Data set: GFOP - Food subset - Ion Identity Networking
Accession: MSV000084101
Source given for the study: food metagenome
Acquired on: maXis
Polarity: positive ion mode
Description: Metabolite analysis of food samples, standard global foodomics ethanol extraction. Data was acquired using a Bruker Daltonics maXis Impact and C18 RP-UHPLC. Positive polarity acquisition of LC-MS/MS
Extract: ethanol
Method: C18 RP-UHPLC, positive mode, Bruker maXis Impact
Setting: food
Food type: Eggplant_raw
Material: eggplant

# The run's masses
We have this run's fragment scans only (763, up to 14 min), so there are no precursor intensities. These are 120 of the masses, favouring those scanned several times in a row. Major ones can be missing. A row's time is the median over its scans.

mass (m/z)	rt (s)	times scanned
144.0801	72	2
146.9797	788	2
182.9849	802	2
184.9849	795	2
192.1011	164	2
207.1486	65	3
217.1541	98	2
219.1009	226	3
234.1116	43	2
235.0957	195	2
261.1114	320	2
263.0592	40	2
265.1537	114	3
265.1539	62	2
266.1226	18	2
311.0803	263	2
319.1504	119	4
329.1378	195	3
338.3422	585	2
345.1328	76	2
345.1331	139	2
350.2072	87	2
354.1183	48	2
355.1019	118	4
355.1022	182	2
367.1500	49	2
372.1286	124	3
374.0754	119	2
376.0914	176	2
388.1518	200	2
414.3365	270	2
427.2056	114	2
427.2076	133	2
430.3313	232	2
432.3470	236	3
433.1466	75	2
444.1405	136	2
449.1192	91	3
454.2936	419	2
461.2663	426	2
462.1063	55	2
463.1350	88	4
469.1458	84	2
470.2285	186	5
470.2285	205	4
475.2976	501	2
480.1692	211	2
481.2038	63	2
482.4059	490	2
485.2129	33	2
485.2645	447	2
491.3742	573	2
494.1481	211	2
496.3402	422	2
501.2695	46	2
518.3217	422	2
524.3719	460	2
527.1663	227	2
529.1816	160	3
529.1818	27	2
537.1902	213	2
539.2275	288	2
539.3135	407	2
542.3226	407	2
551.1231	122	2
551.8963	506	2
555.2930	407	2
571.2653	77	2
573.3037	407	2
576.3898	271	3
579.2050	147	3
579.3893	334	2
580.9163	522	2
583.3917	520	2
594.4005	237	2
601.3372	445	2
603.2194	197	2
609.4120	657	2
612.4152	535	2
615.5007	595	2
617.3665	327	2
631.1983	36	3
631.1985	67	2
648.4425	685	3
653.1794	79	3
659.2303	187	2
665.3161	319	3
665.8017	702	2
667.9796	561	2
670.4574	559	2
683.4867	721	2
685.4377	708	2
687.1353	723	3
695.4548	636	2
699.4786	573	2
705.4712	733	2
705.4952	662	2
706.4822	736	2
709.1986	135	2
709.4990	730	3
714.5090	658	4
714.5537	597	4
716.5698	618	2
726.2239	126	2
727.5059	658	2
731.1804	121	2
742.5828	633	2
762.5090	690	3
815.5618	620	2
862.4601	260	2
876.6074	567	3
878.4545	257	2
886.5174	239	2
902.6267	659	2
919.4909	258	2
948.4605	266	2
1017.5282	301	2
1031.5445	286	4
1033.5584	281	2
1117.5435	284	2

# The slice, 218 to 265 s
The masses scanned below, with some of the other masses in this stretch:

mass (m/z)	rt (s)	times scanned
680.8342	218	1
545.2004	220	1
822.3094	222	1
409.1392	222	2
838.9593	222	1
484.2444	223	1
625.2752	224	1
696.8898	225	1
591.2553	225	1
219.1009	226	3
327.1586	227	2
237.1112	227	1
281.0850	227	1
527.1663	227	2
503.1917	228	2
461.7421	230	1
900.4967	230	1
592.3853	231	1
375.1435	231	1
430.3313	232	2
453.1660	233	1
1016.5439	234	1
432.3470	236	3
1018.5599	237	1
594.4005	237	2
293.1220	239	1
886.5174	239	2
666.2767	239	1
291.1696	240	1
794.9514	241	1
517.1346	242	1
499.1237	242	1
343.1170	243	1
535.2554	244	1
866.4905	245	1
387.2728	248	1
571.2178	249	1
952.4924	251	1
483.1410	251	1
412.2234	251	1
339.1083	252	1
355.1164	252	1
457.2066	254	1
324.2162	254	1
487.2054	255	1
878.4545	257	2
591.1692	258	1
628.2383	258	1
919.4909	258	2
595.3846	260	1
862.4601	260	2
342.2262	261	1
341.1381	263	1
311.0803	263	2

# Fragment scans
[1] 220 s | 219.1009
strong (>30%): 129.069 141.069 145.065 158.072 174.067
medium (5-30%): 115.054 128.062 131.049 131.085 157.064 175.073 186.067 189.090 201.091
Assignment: Ion formula C13H15O3+; adduct and structure open. (p = 1.00).
Peaks:
- 115.054 = C9H7+
- 129.069 = C10H9+
- 131.049 = C9H7O+
- 131.085 = C10H11+
- 141.069 = C11H9+
- 145.065 = C10H9O+
- 157.064 = C11H9O+
- 189.090 = C12H13O2+
- 201.091 = C13H13O2+

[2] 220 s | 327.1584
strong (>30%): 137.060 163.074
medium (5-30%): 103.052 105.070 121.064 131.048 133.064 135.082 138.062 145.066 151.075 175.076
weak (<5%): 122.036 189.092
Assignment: Ion formula C20H23O4+; adduct and structure open. (p = 1.00).
Peaks:
- 103.052 = C8H7+
- 105.070 = C8H9+
- 121.064 = C8H9O+
- 131.048 = C9H7O+
- 133.064 = C9H9O+
- 137.060 = C8H9O2+
- 145.066 = C10H9O+
- 151.075 = C9H11O2+
- 163.074 = C10H11O2+
- 175.076 = C11H11O2+

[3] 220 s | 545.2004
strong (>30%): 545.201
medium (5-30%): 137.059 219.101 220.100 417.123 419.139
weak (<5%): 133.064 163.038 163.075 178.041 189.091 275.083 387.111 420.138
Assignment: Ion formula probably C26H34NaO11+. (p = 0.54).
Peaks:
- 133.064 = C9H9O+
- 137.059 = C8H9O2+
- 163.038 = C9H7O3+
- 163.075 = C10H11O2+
- 189.091 = C12H13O2+
- 545.201 = C26H34NaO11+ precursor

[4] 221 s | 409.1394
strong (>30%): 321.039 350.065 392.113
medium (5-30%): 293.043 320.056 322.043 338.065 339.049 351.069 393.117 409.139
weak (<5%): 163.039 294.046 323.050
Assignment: Reads as metal adduct ion. (p = 0.60)

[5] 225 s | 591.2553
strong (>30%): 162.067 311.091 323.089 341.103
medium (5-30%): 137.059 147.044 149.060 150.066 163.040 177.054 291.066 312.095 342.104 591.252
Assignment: Ranked ion formulas (unconfirmed): C32H40NaO9+ 0.12. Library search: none.

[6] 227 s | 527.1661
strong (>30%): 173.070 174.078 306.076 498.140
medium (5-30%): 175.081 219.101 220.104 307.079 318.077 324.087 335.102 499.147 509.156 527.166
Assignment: Neutral losses: H2O to 509.156, C8H13NO5 to 324.087. Ranked ion formulas (unconfirmed): C26H27N2O10+ 0.67. Under C26H27N2O10+: assigned ions: 509.156 C26H25N2O9+, 498.140 C25H24NO10+, 324.087 C18H14NO5+, 318.077 C19H12NO4+, 306.076 C18H12NO4+, 219.101 C13H15O3+, 173.070 C10H9N2O+. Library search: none.

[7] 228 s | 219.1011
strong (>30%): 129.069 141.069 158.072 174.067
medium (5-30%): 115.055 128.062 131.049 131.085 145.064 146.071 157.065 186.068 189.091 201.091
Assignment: Ion formula C13H15O3+; adduct and structure open. (p = 1.00).
Peaks:
- 115.055 = C9H7+
- 129.069 = C10H9+
- 131.049 = C9H7O+
- 131.085 = C10H11+
- 141.069 = C11H9+
- 145.064 = C10H9O+
- 157.065 = C11H9O+
- 189.091 = C12H13O2+
- 201.091 = C13H13O2+

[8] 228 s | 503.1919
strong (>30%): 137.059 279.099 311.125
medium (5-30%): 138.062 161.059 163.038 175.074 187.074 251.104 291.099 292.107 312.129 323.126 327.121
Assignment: Ion formula C26H31O10+; adduct and structure open. (p = 1.00).
Peaks:
- 137.059 = C8H9O2+
- 161.059 = C10H9O2+
- 163.038 = C9H7O3+
- 175.074 = C11H11O2+
- 187.074 = C12H11O2+
- 251.104 = C17H15O2+
- 279.099 = C18H15O3+
- 291.099 = C19H15O3+
- 311.125 = C19H19O4+
- 323.126 = C20H19O4+
- 327.121 = C19H19O5+

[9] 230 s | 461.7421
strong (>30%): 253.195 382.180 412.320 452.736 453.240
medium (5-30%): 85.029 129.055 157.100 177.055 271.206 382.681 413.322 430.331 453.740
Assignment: Small ions: 85.029 C4H5O2+. No confident formula. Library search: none.

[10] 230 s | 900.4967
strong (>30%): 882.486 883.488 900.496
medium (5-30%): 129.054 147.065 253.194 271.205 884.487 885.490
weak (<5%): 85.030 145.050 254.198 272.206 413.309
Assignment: [M+H]+ of C45H73NO17; a weak lead is CC1CNC2(OC3CC4C5CC=C6CC(OC7OC(CO)C(O)C(OC8OC(CO)C(O)C(O)C8O)C7OC7OC(C)C(O)C(O)C7O)CCC6(C)C5CCC4(C)C3C2C)C(O)C1 or something close to it. (p = 0.52). Likely class: Steroids and steroid derivatives.
Peaks:
- 129.054 = C6H9O3+
- 147.065 = C6H11O4+
- 253.194 = C19H25+
- 271.205 = C19H27O+
- 882.486 = C45H72NO16+
- 900.496 = C45H74NO17+ precursor

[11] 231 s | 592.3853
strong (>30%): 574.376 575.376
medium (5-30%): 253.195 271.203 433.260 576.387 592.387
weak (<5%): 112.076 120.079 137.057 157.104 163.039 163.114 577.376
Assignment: C33H54NO8+; most likely C33H53NO8 as [M+H]+. No structure assigned. (p = 0.72).
Peaks:
- 112.076 = C6H10NO+
- 163.039 = C9H7O3+
- 253.195 = C19H25+
- 271.203 = C19H27O+
- 433.260 = C25H37O6+
- 574.376 = C33H52NO7+
- 592.387 = C33H54NO8+ precursor

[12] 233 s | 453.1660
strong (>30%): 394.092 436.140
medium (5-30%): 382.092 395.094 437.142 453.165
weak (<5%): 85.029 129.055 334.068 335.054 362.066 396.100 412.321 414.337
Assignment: Neutral losses: NH3 to 436.140, C3H9N to 394.092. Ranked ion formulas (unconfirmed): C21H29N2O7S+ 0.25; C22H26N2NaO7+ 0.12. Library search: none.

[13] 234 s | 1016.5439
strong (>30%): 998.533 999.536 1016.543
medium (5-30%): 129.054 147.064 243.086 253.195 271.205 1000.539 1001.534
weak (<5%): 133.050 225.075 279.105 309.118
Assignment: [M+H]+ of C50H81NO20; a weak lead is CC1CCC2(NC1)OC1CC3C4CC=C5CC(OC6OC(CO)C(OC7OC(C)C(O)C(O)C7OC7OCC(O)C(O)C7O)C(O)C6OC6OC(C)C(O)C(O)C6O)CCC5(C)C4CCC3(C)C1C2CO or something close to it. (p = 0.50).
Peaks:
- 129.054 = C6H9O3+
- 147.064 = C6H11O4+
- 225.075 = C11H13O5+
- 243.086 = C11H15O6+
- 253.195 = C19H25+
- 271.205 = C19H27O+
- 998.533 = C50H80NO19+
- 1016.543 = C50H82NO20+ precursor
Structure candidates for C50H81NO20 [M+H]+, most likely first:
- CC1CCC2(NC1)OC1CC3C4CC=C5CC(OC6OC(CO)C(OC7OC(C)C(O)C(O)C7OC7OCC(O)C(O)C7O)C(O)C6OC6OC(C)C(O)C(O)C6O)CCC5(C)C4CCC3(C)C1C2CO: 0.17
- CC1CNC2(OC3CC4C5CC=C6CC(OC7OC(CO)C(OC8OC(C)C(O)C(O)C8OC8OCC(O)C(O)C8O)C(O)C7OC7OC(C)C(O)C(O)C7O)CCC6(C)C5CCC4(C)C3C2C)C(O)C1 (in silico): 0.04
- other: 0.79

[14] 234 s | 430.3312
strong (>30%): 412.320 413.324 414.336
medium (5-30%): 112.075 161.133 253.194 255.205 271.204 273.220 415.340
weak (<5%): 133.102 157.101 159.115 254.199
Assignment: Ion formula C27H44NO3+; adduct and structure open. (p = 1.00).
Peaks:
- 112.075 = C6H10NO+
- 157.101 = C12H13+
- 161.133 = C12H17+
- 253.194 = C19H25+
- 271.204 = C19H27O+
- 273.220 = C19H29O+
- 412.320 = C27H42NO2+

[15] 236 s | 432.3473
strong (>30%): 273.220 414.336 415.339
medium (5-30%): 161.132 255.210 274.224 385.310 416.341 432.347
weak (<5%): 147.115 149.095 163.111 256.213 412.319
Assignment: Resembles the [M+H]+ spectrum of 22,26-Imino-5alpha-cholestan-3beta,16beta-diol (CC1CCC(C(C)C2C(O)CC3C4CCC5CC(O)CCC5(C)C4CCC32C)NC1, m/z 418.3680); the precursor differs by +O -H2. Formula C27H45NO3, [M+H]+. The scaffold is a hypothesis.
Peaks:
- 147.115 = C11H15+
- 161.132 = C12H17+
- 255.210 = C19H27+
- 273.220 = C19H29O+
- 414.336 = C27H44NO2+
- 432.347 = C27H46NO3+ precursor

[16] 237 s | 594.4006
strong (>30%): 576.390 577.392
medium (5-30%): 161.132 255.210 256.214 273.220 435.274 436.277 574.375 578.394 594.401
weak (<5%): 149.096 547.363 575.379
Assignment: C33H56NO8+; most likely C33H55NO8 as [M+H]+. No structure assigned. (p = 0.94).
Peaks:
- 161.132 = C12H17+
- 255.210 = C19H27+
- 273.220 = C19H29O+
- 435.274 = C25H39O6+
- 576.390 = C33H54NO7+
- 594.401 = C33H56NO8+ precursor
Structure candidates for C33H55NO8 [M+H]+, most likely first:
- CC1CNC2(OC3CC4C5CCC6CC(OC7OC(CO)C(O)C(O)C7O)CCC6(C)C5CCC4(C)C3C2C)C(O)C1 (in silico): 0.18
- other: 0.82

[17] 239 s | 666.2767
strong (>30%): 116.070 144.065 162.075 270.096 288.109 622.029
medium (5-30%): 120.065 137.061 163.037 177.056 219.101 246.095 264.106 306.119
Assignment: Small ions: 116.070 C5H10NO2+. No confident formula. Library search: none.

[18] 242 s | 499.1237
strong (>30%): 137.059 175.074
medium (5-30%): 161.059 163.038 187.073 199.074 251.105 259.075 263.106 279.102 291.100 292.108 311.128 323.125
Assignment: Tentatively Isochlorogenic acid A, O=C(C=Cc1ccc(O)c(O)c1)OC1CC(O)(C(=O)O)CC(OC(=O)C=Cc2ccc(O)c(O)c2)C1O (C25H24O12, [M+H-H2O]+). A better scan would help confirm this. (p = 0.60).
Peaks:
- 137.059 = C8H9O2+
- 161.059 = C10H9O2+
- 163.038 = C9H7O3+
- 175.074 = C11H11O2+
- 187.073 = C12H11O2+
- 199.074 = C13H11O2+
- 251.105 = C17H15O2+
- 259.075 = C18H11O2+
- 263.106 = C18H15O2+
- 279.102 = C18H15O3+
- 291.100 = C19H15O3+
- 311.128 = C19H19O4+
- 323.125 = C20H19O4+
Structure candidates, most likely first:
- Isochlorogenic acid A, O=C(C=Cc1ccc(O)c(O)c1)OC1CC(O)(C(=O)O)CC(OC(=O)C=Cc2ccc(O)c(O)c2)C1O as [M+H-H2O]+: 0.60
- 3,4-di-O-caffeoylquinic acid, O=C(C=Cc1ccc(O)c(O)c1)OC1CC(O)(C(=O)O)CC(O)C1OC(=O)C=Cc1ccc(O)c(O)c1 as [M+H-H2O]+: 0.06
- Cynarin, O=C(C=Cc1ccc(O)c(O)c1)OC1CC(OC(=O)C=Cc2ccc(O)c(O)c2)(C(=O)O)CC(O)C1O as [M+H-H2O]+: 0.05
- 3,4-Dicaffeoyl-1,5-quinolactone, O=C(C=Cc1ccc(O)c(O)c1)OC1CC2(O)CC(OC2=O)C1OC(=O)C=Cc1ccc(O)c(O)c1 as [M+H]+: 0.04
- other: 0.25

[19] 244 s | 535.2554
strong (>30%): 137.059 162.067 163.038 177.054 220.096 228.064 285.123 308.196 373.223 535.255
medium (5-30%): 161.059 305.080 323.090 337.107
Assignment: Ranked ion formulas (unconfirmed): C32H36N2NaO4+ 0.38. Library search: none.

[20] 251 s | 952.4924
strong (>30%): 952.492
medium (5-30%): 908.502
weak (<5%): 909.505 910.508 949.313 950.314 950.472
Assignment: Ion formula probably C40H80N3O18P2+. This ion alone may not settle the call.

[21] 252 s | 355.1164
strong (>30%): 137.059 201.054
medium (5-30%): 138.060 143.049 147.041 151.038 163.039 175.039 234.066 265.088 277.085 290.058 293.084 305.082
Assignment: C20H19O6+; most likely C20H18O6 as [M+H]+. No structure assigned. (p = 0.82).
Peaks:
- 137.059 = C8H9O2+
- 143.049 = C10H7O+
- 151.038 = C8H7O3+
- 163.039 = C9H7O3+
- 175.039 = C10H7O3+
- 201.054 = C12H9O3+
- 265.088 = C17H13O3+
- 277.085 = C18H13O3+
- 305.082 = C19H13O4+
Structure candidates, most likely first:
- COc1cc(C2Oc3c(OC)cc(C=CC=O)cc3C2C=O)ccc1O as [M+H]+: 0.45
- COc1cc(C2OC(=O)C3C(c4ccc(O)c(OC)c4)OCC23)ccc1O as [M+H-H2O]+: 0.05
- other: 0.50

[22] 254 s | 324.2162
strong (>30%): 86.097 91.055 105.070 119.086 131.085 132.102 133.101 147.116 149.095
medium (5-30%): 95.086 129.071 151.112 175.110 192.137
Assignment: Likely JA-L-Ile, CCC=CCC1C(=O)CCC1CC(=O)NC(C(=O)O)C(C)CC or a close isomer (C18H29NO4, [M+H]+). (p = 0.89).
Peaks:
- 86.097 = C5H12N+
- 91.055 = C7H7+
- 95.086 = C7H11+
- 105.070 = C8H9+
- 119.086 = C9H11+
- 129.071 = C10H9+
- 131.085 = C10H11+
- 132.102 = C6H14NO2+
- 133.101 = C10H13+
- 147.116 = C11H15+
- 149.095 = C10H13O+
- 151.112 = C10H15O+
- 175.110 = C12H15O+
- 192.137 = C12H18NO+

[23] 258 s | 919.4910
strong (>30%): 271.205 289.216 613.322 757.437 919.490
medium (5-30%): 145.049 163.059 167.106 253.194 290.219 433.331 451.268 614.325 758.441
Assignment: Ion formula C45H75O19+; adduct and structure open. (p = 0.95).
Peaks:
- 145.049 = C6H9O4+
- 163.059 = C6H11O5+
- 167.106 = C10H15O2+
- 253.194 = C19H25+
- 271.205 = C19H27O+
- 289.216 = C19H29O2+
- 433.331 = C27H45O4+
- 451.268 = C25H39O7+
- 613.322 = C31H49O12+
- 757.437 = C39H65O14+
- 919.490 = C45H75O19+ precursor

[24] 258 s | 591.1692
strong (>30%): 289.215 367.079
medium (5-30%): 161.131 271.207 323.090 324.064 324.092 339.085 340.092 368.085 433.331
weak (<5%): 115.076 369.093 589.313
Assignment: Ion formula probably C28H31O14+. (p = 0.56).
Peaks:
- 161.131 = C12H17+
- 323.090 = C19H15O5+
- 339.085 = C19H15O6+
- 367.079 = C20H15O7+
- 369.093 = C20H17O7+

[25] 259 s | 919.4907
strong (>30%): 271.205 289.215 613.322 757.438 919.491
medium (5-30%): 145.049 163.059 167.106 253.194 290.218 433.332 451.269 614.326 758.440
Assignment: Ion formula C45H75O19+; adduct and structure open. (p = 0.95).
Peaks:
- 145.049 = C6H9O4+
- 163.059 = C6H11O5+
- 167.106 = C10H15O2+
- 253.194 = C19H25+
- 271.205 = C19H27O+
- 289.215 = C19H29O2+
- 433.332 = C27H45O4+
- 451.269 = C25H39O7+
- 613.322 = C31H49O12+
- 757.438 = C39H65O14+
- 919.491 = C45H75O19+ precursor

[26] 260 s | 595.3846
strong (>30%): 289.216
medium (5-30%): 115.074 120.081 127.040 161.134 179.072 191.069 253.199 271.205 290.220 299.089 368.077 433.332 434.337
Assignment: C33H55O9+; most likely C33H54O9 as [M+H]+. No structure assigned. (p = 0.90).
Peaks:
- 115.074 = C6H11O2+
- 127.040 = C6H7O3+
- 161.134 = C12H17+
- 179.072 = C10H11O3+
- 191.069 = C11H11O3+
- 271.205 = C19H27O+
- 289.216 = C19H29O2+
- 299.089 = C17H15O5+
- 433.332 = C27H45O4+

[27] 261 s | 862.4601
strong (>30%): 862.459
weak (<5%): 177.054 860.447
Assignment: Ion formula probably C38H72NO20+. This ion alone may not settle the call.

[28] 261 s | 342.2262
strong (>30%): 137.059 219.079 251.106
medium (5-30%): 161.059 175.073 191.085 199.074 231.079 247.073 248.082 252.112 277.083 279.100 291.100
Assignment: Ion formula probably C18H32NO5+. Some main peaks are unassigned, so the spectrum may be mixed.

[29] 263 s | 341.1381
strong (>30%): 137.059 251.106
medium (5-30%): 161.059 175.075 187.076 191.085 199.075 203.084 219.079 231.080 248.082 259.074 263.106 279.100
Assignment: Ion formula C20H21O5+; adduct and structure open. (p = 1.00).
Peaks:
- 137.059 = C8H9O2+
- 161.059 = C10H9O2+
- 175.075 = C11H11O2+
- 187.076 = C12H11O2+
- 191.085 = C15H11+
- 199.075 = C13H11O2+
- 203.084 = C16H11+
- 219.079 = C16H11O+
- 231.080 = C17H11O+
- 251.106 = C17H15O2+
- 259.074 = C18H11O2+
- 263.106 = C18H15O2+
- 279.100 = C18H15O3+

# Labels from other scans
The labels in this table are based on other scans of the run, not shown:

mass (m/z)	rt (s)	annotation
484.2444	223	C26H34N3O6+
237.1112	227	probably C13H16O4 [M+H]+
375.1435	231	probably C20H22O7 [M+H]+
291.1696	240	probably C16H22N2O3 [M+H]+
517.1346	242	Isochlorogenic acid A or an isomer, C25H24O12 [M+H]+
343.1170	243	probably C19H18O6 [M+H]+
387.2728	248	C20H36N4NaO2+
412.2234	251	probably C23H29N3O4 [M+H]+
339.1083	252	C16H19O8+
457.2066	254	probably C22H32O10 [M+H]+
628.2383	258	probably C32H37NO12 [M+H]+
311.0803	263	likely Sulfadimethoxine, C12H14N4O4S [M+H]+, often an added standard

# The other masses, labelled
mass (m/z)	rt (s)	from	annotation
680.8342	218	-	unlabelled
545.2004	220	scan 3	tentatively C26H34NaO11+
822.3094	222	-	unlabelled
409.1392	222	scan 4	probably a metal adduct ion
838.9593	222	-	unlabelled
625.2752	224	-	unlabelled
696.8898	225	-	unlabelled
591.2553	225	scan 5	unlabelled
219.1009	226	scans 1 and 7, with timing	probably [M+H-H2O]+ of the molecule that gives 237.1112 (C13H16O4)
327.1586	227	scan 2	C20H23O4+
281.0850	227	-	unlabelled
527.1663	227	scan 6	unlabelled
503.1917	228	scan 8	C26H31O10+
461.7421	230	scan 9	unlabelled
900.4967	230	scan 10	tentatively CC1CNC2(OC3CC4C5CC=C6CC(OC7OC(CO)C(O)C(OC8OC(CO)C(O)C(O)C8O)C7OC7OC(C)C(O)C(O)C7O)CCC6(C)C5CCC4(C)C3C2C)C(O)C1 or an isomer, C45H73NO17 [M+H]+
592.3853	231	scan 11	probably C33H53NO8 [M+H]+
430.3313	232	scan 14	C27H44NO3+
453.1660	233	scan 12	unlabelled
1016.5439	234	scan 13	tentatively CC1CCC2(NC1)OC1CC3C4CC=C5CC(OC6OC(CO)C(OC7OC(C)C(O)C(O)C7OC7OCC(O)C(O)C7O)C(O)C6OC6OC(C)C(O)C(O)C6O)CCC5(C)C4CCC3(C)C1C2CO or an isomer, C50H81NO20 [M+H]+
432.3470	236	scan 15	probably C27H45NO3 [M+H]+
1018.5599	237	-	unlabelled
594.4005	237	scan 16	probably C33H55NO8 [M+H]+
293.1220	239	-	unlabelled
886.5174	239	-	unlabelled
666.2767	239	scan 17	unlabelled
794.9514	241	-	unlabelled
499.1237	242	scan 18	tentatively Isochlorogenic acid A, C25H24O12 [M+H-H2O]+
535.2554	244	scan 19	unlabelled
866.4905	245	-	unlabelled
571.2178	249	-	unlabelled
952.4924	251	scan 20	tentatively C40H80N3O18P2+
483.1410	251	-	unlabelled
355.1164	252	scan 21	probably C20H18O6 [M+H]+
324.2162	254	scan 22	likely JA-L-Ile or an isomer, C18H29NO4 [M+H]+
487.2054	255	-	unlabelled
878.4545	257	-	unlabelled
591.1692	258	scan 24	tentatively C28H31O14+
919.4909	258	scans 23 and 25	C45H75O19+
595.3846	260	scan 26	probably C33H54O9 [M+H]+
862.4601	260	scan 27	tentatively C38H72NO20+
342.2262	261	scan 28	tentatively C18H32NO5+ (the spectrum may be mixed)
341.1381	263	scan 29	C20H21O5+

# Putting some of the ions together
- At 227 s, 2 masses probably come from one molecule, C13H16O4: 237.1112 [M+H]+ and 219.1009 [M+H-H2O]+.